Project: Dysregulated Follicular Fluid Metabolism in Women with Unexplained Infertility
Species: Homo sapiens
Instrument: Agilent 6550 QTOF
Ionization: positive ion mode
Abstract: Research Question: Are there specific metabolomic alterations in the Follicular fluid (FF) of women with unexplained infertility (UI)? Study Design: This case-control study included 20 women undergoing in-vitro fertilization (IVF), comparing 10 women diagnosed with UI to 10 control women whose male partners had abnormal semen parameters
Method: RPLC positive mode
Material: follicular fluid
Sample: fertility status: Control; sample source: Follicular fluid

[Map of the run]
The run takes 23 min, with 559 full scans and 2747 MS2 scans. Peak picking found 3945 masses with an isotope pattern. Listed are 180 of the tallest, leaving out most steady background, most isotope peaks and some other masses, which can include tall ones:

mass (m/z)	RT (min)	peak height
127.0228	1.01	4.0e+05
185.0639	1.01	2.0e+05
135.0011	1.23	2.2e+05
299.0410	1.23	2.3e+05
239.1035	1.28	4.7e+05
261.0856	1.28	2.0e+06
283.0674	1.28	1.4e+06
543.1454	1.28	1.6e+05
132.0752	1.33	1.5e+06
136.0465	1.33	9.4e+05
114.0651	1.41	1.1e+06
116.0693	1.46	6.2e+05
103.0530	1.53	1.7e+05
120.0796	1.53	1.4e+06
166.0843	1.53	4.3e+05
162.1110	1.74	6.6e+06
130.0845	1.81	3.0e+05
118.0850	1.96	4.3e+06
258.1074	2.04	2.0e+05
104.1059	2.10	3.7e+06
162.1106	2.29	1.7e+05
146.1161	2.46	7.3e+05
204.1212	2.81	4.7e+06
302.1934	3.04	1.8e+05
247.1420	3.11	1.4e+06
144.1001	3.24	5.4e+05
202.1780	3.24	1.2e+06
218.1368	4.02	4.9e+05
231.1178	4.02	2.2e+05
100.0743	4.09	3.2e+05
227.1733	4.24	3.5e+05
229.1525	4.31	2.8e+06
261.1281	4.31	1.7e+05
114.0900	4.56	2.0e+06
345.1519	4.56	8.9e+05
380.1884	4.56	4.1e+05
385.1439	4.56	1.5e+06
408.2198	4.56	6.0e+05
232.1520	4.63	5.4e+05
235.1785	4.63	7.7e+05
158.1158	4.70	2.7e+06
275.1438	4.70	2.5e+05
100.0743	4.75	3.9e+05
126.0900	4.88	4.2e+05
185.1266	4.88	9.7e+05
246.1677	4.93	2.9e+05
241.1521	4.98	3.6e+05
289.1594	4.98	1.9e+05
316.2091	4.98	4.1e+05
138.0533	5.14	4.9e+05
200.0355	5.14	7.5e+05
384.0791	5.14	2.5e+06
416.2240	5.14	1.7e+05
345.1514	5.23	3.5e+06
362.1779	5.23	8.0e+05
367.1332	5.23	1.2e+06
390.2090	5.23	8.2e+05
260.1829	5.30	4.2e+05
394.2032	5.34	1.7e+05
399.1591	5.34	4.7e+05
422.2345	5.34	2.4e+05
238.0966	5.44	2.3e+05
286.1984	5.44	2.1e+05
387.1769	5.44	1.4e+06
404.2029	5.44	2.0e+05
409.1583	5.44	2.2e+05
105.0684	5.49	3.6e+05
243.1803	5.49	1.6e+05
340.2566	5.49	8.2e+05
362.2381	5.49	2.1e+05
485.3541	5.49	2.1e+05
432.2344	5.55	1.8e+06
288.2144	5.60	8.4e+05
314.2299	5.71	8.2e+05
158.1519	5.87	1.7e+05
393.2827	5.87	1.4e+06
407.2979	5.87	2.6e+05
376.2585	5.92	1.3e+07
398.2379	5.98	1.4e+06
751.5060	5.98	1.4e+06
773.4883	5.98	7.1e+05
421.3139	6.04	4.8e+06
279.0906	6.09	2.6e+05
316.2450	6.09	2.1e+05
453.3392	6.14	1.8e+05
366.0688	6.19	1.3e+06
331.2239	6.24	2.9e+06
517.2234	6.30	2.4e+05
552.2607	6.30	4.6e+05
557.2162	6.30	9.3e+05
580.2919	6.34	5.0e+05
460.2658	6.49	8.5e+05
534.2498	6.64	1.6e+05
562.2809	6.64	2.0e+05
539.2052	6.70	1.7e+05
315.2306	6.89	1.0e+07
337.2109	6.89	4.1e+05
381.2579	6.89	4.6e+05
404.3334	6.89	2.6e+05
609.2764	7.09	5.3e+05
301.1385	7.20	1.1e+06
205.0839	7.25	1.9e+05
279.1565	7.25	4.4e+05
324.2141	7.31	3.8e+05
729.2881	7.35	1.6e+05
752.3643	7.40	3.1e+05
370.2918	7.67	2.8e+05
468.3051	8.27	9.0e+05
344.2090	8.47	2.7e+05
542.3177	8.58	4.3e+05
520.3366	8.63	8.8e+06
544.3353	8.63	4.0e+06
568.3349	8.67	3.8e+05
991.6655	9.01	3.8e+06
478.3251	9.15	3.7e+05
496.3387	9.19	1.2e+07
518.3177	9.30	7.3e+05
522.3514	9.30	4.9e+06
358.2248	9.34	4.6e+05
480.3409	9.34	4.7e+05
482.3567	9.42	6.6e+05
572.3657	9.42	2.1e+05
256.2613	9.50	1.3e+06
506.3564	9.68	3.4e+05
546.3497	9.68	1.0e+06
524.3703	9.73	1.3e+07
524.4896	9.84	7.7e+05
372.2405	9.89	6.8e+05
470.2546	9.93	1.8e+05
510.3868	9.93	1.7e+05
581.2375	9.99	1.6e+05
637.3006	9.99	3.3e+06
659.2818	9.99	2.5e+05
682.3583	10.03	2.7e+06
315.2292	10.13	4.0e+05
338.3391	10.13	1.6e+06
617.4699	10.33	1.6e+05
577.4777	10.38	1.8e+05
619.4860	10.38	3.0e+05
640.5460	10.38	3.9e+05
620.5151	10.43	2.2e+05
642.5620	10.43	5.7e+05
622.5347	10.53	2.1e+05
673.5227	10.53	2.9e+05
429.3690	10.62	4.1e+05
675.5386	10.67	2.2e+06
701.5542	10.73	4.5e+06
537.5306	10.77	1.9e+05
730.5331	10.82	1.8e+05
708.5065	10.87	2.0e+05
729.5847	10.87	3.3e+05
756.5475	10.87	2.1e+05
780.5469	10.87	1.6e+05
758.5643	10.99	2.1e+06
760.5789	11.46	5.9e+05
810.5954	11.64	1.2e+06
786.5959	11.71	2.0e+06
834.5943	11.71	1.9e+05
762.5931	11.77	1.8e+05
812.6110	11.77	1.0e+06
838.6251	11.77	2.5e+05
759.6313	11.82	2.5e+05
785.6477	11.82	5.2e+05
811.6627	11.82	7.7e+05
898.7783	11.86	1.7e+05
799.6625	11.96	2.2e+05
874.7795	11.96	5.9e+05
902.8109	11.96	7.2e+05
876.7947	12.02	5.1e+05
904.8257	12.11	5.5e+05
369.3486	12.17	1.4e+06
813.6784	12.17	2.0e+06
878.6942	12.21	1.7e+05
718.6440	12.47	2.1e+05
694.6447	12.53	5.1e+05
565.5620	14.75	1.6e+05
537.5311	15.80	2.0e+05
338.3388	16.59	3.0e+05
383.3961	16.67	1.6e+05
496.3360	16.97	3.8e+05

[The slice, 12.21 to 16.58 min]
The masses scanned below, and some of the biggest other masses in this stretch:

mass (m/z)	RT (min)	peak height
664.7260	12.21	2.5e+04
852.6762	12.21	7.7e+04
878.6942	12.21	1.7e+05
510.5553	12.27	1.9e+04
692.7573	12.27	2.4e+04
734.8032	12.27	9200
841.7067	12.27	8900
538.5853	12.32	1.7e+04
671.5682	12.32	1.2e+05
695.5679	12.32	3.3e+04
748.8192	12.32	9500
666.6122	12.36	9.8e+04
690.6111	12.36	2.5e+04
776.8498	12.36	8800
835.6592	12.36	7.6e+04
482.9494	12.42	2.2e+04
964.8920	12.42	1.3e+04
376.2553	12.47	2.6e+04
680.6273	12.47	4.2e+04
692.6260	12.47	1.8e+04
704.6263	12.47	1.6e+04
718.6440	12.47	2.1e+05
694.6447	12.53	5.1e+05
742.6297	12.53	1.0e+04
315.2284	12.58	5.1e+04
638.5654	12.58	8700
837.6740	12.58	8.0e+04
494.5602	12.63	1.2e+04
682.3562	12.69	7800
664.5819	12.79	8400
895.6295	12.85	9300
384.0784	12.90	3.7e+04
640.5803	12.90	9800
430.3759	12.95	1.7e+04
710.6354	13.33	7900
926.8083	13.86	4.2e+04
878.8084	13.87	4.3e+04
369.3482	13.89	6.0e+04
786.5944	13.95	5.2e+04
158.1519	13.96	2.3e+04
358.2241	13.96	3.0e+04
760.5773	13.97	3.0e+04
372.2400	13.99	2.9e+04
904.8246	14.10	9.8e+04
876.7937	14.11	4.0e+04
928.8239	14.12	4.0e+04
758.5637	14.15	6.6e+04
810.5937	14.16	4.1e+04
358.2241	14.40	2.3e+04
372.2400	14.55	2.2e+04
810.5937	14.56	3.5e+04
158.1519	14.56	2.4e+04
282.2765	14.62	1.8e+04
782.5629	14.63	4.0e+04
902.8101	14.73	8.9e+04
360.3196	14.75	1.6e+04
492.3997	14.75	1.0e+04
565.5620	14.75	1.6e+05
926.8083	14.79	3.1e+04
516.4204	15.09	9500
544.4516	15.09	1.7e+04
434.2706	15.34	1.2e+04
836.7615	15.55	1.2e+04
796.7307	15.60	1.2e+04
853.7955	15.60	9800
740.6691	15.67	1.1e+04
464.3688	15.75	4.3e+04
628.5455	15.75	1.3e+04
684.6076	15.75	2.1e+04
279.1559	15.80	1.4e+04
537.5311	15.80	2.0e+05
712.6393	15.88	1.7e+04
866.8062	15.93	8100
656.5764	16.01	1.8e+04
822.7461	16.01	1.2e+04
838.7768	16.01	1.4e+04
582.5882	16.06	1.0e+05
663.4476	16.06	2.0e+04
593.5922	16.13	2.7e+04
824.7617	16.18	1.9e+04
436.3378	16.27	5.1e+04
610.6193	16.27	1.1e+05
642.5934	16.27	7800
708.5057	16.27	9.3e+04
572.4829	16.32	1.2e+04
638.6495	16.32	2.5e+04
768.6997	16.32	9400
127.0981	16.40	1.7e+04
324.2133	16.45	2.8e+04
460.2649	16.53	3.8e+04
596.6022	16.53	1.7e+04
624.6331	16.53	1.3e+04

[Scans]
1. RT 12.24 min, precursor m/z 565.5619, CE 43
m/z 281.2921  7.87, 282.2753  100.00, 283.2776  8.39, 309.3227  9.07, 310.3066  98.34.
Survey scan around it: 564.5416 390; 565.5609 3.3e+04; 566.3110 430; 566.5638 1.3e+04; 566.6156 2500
Likely N-[2-(hexadecanoylamino)ethyl]octadecanamide, CCCCCCCCCCCCCCCCCC(=O)NCCNC(=O)CCCCCCCCCCCCCCC or a close isomer (C36H72N2O2, [M+H]+).
Peaks:
  281.2921 C18H37N2+
  282.2753 C18H36NO+
  309.3227 C20H41N2+
  310.3066 C20H40NO+

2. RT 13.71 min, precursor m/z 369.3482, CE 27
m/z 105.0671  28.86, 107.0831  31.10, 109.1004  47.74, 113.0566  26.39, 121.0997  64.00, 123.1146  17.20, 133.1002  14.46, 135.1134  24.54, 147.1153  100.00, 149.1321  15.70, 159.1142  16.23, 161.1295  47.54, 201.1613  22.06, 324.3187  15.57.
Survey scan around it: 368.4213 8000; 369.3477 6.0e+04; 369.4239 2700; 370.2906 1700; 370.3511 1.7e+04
The ion is C27H45+. Likely class: Steroids and steroid derivatives.
Peaks:
  109.1004 C8H13+
  121.0997 C9H13+
  123.1146 C9H15+
  133.1002 C10H13+
  147.1153 C11H15+
  159.1142 C12H15+
  201.1613 C15H21+

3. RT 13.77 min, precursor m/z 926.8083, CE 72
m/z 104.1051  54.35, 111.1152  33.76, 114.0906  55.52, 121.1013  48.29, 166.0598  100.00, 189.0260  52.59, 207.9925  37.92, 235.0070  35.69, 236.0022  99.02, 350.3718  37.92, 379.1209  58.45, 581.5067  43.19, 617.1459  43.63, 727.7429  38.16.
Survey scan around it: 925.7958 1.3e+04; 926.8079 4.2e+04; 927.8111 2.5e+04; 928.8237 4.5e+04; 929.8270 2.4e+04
Ion formula probably C59H108NO6+.

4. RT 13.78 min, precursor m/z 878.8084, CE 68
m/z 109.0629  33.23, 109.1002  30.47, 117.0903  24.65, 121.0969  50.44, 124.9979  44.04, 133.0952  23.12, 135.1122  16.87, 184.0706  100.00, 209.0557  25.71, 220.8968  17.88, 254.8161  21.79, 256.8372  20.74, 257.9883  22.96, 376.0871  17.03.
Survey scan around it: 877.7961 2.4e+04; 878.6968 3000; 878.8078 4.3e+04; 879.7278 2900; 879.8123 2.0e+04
Small ions: 133.0952 C5H13N2O2+, 117.0903 C6H13O2+, 109.1002 C8H13+. No formula scored well. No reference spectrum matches.

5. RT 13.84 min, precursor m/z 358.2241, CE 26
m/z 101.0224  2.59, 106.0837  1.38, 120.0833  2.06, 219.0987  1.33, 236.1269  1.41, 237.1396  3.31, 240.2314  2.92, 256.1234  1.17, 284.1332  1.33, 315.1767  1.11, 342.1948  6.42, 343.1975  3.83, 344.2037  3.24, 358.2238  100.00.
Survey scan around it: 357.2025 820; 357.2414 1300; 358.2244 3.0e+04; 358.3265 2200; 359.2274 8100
Ion formula probably C24H28N3+.

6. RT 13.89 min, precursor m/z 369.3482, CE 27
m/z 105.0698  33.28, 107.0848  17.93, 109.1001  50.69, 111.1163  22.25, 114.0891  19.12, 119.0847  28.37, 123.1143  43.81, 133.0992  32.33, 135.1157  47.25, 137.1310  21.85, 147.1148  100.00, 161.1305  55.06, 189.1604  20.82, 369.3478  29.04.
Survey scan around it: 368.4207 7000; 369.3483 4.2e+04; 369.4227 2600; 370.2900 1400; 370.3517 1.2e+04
The ion is C27H45+.
Peaks:
  107.0848 C8H11+
  109.1001 C8H13+
  111.1163 C8H15+
  119.0847 C9H11+
  133.0992 C10H13+
  135.1157 C10H15+
  137.1310 C10H17+
  147.1148 C11H15+
  161.1305 C12H17+
  369.3478 C27H45+ (precursor)

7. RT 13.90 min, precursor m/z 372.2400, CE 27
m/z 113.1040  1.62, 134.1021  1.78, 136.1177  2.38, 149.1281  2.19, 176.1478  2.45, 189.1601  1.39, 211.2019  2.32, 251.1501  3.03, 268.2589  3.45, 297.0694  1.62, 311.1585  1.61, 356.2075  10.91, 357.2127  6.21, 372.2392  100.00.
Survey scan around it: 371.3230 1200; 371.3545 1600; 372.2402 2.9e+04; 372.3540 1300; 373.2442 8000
Tentatively Gentian violet cation, CN(C)c1ccc(C(=C2C=CC(=[N+](C)C)C=C2)c2ccc(N(C)C)cc2)cc1 (C25H30N3, [M]+).

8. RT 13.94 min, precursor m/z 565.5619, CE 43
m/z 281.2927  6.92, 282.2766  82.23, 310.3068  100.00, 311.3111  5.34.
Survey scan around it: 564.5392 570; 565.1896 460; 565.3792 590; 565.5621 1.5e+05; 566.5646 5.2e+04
Likely N-[2-(hexadecanoylamino)ethyl]octadecanamide, CCCCCCCCCCCCCCCCCC(=O)NCCNC(=O)CCCCCCCCCCCCCCC or a close isomer (C36H72N2O2, [M+H]+).
Peaks:
  281.2927 C18H37N2+
  282.2766 C18H36NO+
  310.3068 C20H40NO+

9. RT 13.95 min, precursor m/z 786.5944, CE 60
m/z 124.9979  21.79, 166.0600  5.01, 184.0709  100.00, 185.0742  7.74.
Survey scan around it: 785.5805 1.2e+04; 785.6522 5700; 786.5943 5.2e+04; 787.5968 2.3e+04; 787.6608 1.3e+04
phosphatidylcholine; PC 36:2; C44H84NO8P; [M+H]+. Only the total of carbons and double bonds is known.
Peaks:
  124.9979 C2H6O4P+
  166.0600 C5H13NO3P+
  184.0709 C5H15NO4P+

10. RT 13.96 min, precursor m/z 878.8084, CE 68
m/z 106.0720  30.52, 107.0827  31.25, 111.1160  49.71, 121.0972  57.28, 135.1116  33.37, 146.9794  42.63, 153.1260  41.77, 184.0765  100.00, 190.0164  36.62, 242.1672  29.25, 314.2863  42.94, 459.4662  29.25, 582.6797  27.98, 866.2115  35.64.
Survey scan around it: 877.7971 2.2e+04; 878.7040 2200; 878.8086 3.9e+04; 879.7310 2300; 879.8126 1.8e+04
Small ions: 153.1260 C10H17O+, 111.1160 C8H15+. No formula scored well. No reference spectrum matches.

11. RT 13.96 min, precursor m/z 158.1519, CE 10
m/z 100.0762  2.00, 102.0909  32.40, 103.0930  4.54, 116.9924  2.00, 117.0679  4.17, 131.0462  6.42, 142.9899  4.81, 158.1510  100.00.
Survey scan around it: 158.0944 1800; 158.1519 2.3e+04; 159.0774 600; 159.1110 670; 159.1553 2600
C9H20NO+; most likely C9H19NO as [M+H]+. No structure assigned. This scan alone may not settle the call.
Chance of each structure for C9H19NO [M+H]+:
  N-(2-methylpropyl)pentanamide, CCCCC(=O)NCC(C)C 0.05
  N,N-dibutylformamide, CCCCN(C=O)CCCC 0.03
  3-methyl-N-(2-methylpropyl)butanamide, CC(C)CNC(=O)CC(C)C 0.03
  something else 0.89
Peaks:
  102.0909 C5H12NO+ (loss of C4H8)
  158.1510 C9H20NO+ (precursor)

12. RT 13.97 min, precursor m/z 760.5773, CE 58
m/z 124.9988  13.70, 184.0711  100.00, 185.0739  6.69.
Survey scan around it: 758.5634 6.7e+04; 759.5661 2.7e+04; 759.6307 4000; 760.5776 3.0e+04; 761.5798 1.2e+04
[M+H]+ of PC 34:1, C42H82NO8P (rule-based lipid annotation).
Peaks:
  124.9988 C2H6O4P+
  184.0711 C5H15NO4P+

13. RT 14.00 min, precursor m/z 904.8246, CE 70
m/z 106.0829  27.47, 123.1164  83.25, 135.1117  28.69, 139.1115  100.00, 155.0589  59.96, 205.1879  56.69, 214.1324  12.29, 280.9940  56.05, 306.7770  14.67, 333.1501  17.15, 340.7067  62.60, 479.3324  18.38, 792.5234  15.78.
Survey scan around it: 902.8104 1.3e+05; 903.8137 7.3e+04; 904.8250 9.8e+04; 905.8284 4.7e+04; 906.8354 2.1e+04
Ion formula probably C57H110NO6+. This scan alone may not settle the call.

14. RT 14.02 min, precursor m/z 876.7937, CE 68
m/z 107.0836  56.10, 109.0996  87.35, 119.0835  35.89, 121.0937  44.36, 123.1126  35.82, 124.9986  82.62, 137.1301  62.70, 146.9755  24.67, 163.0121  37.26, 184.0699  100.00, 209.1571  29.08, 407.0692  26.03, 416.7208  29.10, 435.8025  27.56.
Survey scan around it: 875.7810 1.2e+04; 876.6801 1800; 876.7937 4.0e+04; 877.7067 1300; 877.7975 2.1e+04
Small ions: 137.1301 C10H17+, 119.0835 C9H11+, 109.0996 C8H13+, 107.0836 C8H11+. No formula scored well. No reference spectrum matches.

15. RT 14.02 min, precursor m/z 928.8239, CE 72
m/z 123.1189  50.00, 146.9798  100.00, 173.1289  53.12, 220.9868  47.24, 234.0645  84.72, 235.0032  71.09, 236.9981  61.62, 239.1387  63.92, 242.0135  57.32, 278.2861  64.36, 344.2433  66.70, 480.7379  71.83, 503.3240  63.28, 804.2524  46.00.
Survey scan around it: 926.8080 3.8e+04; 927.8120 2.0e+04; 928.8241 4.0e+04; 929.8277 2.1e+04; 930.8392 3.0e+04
Ion formula probably C59H110NO6+. This scan alone may not settle the call. Much of the strong signal is not assigned to this ion.

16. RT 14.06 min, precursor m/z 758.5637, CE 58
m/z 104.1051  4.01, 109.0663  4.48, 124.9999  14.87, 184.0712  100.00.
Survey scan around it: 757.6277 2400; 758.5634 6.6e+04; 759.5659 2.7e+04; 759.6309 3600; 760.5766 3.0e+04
Lipid: PC 34:2 (C42H80NO8P, [M+H]+).
Peaks:
  104.1051 C5H14NO+
  184.0712 C5H15NO4P+

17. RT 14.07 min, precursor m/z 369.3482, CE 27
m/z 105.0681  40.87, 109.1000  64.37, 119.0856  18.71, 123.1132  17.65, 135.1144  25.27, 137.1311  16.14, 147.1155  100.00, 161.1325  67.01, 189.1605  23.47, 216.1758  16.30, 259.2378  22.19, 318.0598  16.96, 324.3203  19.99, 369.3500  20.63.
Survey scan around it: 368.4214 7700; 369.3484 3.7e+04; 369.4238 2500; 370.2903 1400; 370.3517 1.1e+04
The ion is C27H45+. Likely class: Steroids and steroid derivatives.
Peaks:
  105.0681 C8H9+
  109.1000 C8H13+
  135.1144 C10H15+
  137.1311 C10H17+
  147.1155 C11H15+
  189.1605 C14H21+
  259.2378 C19H31+
  369.3500 C27H45+ (precursor)

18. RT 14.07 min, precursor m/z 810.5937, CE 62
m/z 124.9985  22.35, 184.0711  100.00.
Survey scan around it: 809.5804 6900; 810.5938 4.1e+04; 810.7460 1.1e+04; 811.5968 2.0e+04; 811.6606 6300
C46H85NO8P+; most likely C46H84NO8P as [M+H]+. No structure assigned. Likely class: Glycerophospholipids.
Peaks:
  124.9985 C2H6O4P+
  184.0711 C5H15NO4P+

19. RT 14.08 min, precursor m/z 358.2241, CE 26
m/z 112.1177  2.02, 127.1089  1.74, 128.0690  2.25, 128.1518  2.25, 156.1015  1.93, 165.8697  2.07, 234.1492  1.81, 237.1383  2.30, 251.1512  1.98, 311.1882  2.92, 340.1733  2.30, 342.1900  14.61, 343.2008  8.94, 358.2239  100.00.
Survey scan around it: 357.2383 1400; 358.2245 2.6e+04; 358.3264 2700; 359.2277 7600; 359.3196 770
Ion formula probably C24H28N3+.

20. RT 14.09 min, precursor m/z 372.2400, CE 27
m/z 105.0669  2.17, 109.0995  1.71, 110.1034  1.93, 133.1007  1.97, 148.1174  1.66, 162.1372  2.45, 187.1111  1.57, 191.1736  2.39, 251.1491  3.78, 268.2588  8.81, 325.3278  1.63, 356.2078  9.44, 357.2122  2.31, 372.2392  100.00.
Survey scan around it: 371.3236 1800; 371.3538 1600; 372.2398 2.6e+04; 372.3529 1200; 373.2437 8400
Tentatively Gentian violet cation, CN(C)c1ccc(C(=C2C=CC(=[N+](C)C)C=C2)c2ccc(N(C)C)cc2)cc1 (C25H30N3, [M]+).

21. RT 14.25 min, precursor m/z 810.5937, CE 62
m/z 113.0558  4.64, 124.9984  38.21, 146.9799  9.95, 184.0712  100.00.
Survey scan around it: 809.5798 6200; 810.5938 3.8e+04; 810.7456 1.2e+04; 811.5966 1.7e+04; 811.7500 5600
C46H85NO8P+; most likely C46H84NO8P as [M+H]+. No structure assigned. Likely class: Glycerophospholipids.
Peaks:
  124.9984 C2H6O4P+
  184.0712 C5H15NO4P+

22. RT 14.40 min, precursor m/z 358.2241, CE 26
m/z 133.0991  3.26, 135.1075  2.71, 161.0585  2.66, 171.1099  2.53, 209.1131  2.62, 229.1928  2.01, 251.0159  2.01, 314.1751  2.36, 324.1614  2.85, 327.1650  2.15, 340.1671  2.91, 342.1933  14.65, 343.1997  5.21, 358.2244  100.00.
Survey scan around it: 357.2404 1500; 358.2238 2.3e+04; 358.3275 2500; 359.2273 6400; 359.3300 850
Ion formula probably C24H28N3+.

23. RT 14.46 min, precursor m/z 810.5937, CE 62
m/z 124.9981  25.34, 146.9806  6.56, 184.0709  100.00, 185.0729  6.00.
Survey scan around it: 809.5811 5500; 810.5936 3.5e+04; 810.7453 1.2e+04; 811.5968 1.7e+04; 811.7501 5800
C46H85NO8P+; most likely C46H84NO8P as [M+H]+. No structure assigned. Likely class: Glycerophospholipids.
Peaks:
  124.9981 C2H6O4P+
  184.0709 C5H15NO4P+

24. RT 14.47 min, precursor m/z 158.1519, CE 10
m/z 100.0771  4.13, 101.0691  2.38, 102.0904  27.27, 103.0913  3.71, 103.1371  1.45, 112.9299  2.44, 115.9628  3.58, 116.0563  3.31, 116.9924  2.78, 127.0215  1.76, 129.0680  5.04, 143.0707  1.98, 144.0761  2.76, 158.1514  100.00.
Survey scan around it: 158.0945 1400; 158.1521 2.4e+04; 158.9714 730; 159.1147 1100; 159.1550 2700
C9H20NO+; most likely C9H19NO as [M+H]+. No structure assigned. This scan alone may not settle the call.
Peaks:
  102.0904 C5H12NO+ (loss of C4H8)
  158.1514 C9H20NO+ (precursor)

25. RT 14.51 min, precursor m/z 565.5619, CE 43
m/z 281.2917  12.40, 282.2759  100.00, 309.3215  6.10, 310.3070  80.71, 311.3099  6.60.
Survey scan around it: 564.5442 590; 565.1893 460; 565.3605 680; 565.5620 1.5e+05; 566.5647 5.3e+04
Likely N-[2-(hexadecanoylamino)ethyl]octadecanamide, CCCCCCCCCCCCCCCCCC(=O)NCCNC(=O)CCCCCCCCCCCCCCC or a close isomer (C36H72N2O2, [M+H]+).
Peaks:
  281.2917 C18H37N2+
  282.2759 C18H36NO+
  309.3215 C20H41N2+
  310.3070 C20H40NO+

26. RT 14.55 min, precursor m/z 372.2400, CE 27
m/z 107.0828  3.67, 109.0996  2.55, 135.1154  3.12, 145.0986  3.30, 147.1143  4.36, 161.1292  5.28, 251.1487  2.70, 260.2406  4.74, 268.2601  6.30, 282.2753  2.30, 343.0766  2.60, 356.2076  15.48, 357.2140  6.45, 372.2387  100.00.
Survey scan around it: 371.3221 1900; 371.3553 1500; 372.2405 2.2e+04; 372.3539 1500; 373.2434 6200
Tentatively Gentian violet cation, CN(C)c1ccc(C(=C2C=CC(=[N+](C)C)C=C2)c2ccc(N(C)C)cc2)cc1 (C25H30N3, [M]+).

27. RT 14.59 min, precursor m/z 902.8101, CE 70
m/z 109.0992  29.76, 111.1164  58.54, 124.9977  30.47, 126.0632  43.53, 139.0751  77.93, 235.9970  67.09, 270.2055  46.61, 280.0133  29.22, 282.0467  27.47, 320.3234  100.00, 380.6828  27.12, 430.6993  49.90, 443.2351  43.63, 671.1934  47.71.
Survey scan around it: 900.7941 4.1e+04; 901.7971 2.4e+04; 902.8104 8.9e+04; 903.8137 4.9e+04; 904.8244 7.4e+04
Ion formula probably C57H108NO6+. This scan alone may not settle the call. Much of the strong signal is not assigned to this ion.

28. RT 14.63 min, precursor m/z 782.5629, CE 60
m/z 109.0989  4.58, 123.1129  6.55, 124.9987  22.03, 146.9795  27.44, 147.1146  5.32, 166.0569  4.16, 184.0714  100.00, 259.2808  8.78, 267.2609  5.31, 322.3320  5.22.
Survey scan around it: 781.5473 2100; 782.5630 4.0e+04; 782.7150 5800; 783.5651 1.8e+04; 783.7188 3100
Likely the lipid PC 36:4 (C44H80NO8P, [M+H]+). This scan alone may not settle the call.
Peaks:
  109.0989 C8H13+
  124.9987 C2H6O4P+
  147.1146 C11H15+
  184.0714 C5H15NO4P+

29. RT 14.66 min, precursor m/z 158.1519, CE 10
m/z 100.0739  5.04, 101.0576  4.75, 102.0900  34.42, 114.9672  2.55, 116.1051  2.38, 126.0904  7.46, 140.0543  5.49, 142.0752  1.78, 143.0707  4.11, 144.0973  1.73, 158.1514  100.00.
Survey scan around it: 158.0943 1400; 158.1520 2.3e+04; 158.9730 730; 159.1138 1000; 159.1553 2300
C9H20NO+; most likely C9H19NO as [M+H]+. No structure assigned. This scan alone may not settle the call.
Peaks:
  100.0739 C5H10NO+ (loss of C4H10)
  102.0900 C5H12NO+ (loss of C4H8)
  116.1051 C6H14NO+ (loss of C3H6)
  158.1514 C9H20NO+ (precursor)

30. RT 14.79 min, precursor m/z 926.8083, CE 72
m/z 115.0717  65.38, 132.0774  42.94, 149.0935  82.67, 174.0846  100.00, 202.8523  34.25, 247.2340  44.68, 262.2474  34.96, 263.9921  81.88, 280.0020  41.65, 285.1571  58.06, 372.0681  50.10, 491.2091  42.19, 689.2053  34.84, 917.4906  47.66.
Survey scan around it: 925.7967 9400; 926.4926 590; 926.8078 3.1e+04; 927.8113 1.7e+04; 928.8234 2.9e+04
Ion formula probably C57H109NNaO6+. This ion alone may not settle the call.

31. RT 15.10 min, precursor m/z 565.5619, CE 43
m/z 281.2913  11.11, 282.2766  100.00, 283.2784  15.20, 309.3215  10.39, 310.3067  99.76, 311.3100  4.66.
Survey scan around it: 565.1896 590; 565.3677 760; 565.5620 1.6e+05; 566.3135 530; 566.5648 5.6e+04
Likely N-[2-(hexadecanoylamino)ethyl]octadecanamide, CCCCCCCCCCCCCCCCCC(=O)NCCNC(=O)CCCCCCCCCCCCCCC or a close isomer (C36H72N2O2, [M+H]+). Likely class: Fatty Acyls.
Peaks:
  281.2913 C18H37N2+
  282.2766 C18H36NO+
  309.3215 C20H41N2+
  310.3067 C20H40NO+

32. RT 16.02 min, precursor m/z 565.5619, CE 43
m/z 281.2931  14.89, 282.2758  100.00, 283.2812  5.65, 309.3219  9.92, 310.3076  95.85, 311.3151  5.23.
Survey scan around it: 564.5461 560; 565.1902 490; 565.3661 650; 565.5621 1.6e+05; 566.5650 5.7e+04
Likely N-[2-(hexadecanoylamino)ethyl]octadecanamide, CCCCCCCCCCCCCCCCCC(=O)NCCNC(=O)CCCCCCCCCCCCCCC or a close isomer (C36H72N2O2, [M+H]+).
Peaks:
  281.2931 C18H37N2+
  282.2758 C18H36NO+
  309.3219 C20H41N2+
  310.3076 C20H40NO+

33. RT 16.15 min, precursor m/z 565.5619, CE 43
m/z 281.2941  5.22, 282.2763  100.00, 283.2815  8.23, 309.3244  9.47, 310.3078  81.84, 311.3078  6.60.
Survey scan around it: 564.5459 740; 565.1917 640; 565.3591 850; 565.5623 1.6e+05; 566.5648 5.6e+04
Likely N-[2-(hexadecanoylamino)ethyl]octadecanamide, CCCCCCCCCCCCCCCCCC(=O)NCCNC(=O)CCCCCCCCCCCCCCC or a close isomer (C36H72N2O2, [M+H]+).
Peaks:
  282.2763 C18H36NO+
  309.3244 C20H41N2+
  310.3078 C20H40NO+

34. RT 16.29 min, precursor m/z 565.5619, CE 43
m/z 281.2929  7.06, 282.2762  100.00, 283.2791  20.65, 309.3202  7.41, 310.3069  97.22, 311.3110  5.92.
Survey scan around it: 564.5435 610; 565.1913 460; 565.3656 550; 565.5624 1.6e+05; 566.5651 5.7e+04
Likely N-[2-(hexadecanoylamino)ethyl]octadecanamide, CCCCCCCCCCCCCCCCCC(=O)NCCNC(=O)CCCCCCCCCCCCCCC or a close isomer (C36H72N2O2, [M+H]+). Likely class: Fatty Acyls.
Peaks:
  281.2929 C18H37N2+
  282.2762 C18H36NO+
  310.3069 C20H40NO+

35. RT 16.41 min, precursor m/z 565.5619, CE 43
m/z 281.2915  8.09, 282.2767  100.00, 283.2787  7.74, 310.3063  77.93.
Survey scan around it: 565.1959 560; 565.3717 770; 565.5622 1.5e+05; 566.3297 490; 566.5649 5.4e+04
Likely N-[2-(hexadecanoylamino)ethyl]octadecanamide, CCCCCCCCCCCCCCCCCC(=O)NCCNC(=O)CCCCCCCCCCCCCCC or a close isomer (C36H72N2O2, [M+H]+).
Peaks:
  281.2915 C18H37N2+
  282.2767 C18H36NO+
  310.3063 C20H40NO+

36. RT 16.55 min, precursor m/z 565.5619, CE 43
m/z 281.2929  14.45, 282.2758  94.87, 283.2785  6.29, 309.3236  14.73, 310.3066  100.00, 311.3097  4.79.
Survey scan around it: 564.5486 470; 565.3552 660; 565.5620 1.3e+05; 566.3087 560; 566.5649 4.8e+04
Likely N-[2-(hexadecanoylamino)ethyl]octadecanamide, CCCCCCCCCCCCCCCCCC(=O)NCCNC(=O)CCCCCCCCCCCCCCC or a close isomer (C36H72N2O2, [M+H]+). Likely class: Fatty Acyls.
Peaks:
  281.2929 C18H37N2+
  282.2758 C18H36NO+
  309.3236 C20H41N2+
  310.3066 C20H40NO+

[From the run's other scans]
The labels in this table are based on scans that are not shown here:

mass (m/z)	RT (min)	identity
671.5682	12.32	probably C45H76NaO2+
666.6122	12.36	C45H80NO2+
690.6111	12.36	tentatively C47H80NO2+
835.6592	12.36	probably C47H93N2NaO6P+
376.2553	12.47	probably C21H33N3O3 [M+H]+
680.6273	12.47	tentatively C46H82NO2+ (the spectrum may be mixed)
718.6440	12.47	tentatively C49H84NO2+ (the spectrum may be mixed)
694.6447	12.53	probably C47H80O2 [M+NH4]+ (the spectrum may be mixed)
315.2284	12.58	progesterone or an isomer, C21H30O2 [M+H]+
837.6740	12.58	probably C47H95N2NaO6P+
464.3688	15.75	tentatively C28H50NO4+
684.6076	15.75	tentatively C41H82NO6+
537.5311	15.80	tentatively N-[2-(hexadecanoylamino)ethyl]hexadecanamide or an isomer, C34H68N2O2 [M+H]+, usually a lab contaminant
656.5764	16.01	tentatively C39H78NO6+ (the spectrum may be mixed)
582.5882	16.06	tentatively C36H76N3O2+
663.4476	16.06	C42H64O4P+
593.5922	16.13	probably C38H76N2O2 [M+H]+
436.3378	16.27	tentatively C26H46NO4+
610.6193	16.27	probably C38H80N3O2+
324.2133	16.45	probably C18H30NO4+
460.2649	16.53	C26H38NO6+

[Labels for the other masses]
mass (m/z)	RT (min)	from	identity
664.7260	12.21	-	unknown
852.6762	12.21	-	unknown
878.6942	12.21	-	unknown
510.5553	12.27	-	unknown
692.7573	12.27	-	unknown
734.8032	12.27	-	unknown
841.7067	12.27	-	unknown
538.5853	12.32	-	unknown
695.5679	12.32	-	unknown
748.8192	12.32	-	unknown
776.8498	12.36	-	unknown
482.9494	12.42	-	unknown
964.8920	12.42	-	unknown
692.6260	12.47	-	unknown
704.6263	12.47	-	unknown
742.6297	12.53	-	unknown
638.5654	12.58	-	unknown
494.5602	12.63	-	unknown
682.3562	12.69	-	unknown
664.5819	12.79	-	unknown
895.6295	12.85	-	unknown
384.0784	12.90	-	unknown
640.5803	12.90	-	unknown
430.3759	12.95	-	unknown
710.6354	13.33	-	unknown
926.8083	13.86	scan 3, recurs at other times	tentatively C59H108NO6+ (perhaps background, or a peak's tail)
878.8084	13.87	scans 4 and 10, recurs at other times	unknown (perhaps background, or a peak's tail)
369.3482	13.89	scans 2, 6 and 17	C27H45+
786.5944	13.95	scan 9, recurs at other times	PC 36:2, C44H84NO8P [M+H]+ (perhaps background, or a peak's tail)
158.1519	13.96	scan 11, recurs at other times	probably C9H19NO [M+H]+ (perhaps background, or a peak's tail)
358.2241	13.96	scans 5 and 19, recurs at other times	tentatively C24H28N3+ (perhaps background, or a peak's tail)
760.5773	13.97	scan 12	PC 34:1, C42H82NO8P [M+H]+
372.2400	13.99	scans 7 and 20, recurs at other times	tentatively Gentian violet cation, C25H30N3 [M]+, usually a lab contaminant (perhaps background, or a peak's tail)
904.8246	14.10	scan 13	tentatively C57H110NO6+
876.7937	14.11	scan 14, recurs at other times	unknown (perhaps background, or a peak's tail)
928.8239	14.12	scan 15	tentatively C59H110NO6+ (the spectrum may be mixed)
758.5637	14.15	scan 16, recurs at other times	PC 34:2, C42H80NO8P [M+H]+ (perhaps background, or a peak's tail)
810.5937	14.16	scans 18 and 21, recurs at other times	probably C46H84NO8P [M+H]+ (perhaps background, or a peak's tail)
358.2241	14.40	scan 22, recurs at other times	tentatively C24H28N3+ (perhaps background, or a peak's tail)
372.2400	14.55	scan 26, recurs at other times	tentatively Gentian violet cation, C25H30N3 [M]+, usually a lab contaminant (perhaps background, or a peak's tail)
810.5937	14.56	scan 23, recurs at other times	probably C46H84NO8P [M+H]+ (perhaps background, or a peak's tail)
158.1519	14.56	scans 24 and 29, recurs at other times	probably C9H19NO [M+H]+ (perhaps background, or a peak's tail)
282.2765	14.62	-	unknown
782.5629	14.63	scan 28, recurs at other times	likely PC 36:4, C44H80NO8P [M+H]+ (perhaps background, or a peak's tail)
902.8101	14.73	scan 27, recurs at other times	tentatively C57H108NO6+ (the spectrum may be mixed) (perhaps background, or a peak's tail)
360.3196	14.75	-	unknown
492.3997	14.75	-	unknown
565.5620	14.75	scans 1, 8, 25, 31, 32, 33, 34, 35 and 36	likely N-[2-(hexadecanoylamino)ethyl]octadecanamide or an isomer, C36H72N2O2 [M+H]+, usually a lab contaminant
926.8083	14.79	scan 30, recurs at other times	tentatively C57H109NNaO6+ (perhaps background, or a peak's tail)
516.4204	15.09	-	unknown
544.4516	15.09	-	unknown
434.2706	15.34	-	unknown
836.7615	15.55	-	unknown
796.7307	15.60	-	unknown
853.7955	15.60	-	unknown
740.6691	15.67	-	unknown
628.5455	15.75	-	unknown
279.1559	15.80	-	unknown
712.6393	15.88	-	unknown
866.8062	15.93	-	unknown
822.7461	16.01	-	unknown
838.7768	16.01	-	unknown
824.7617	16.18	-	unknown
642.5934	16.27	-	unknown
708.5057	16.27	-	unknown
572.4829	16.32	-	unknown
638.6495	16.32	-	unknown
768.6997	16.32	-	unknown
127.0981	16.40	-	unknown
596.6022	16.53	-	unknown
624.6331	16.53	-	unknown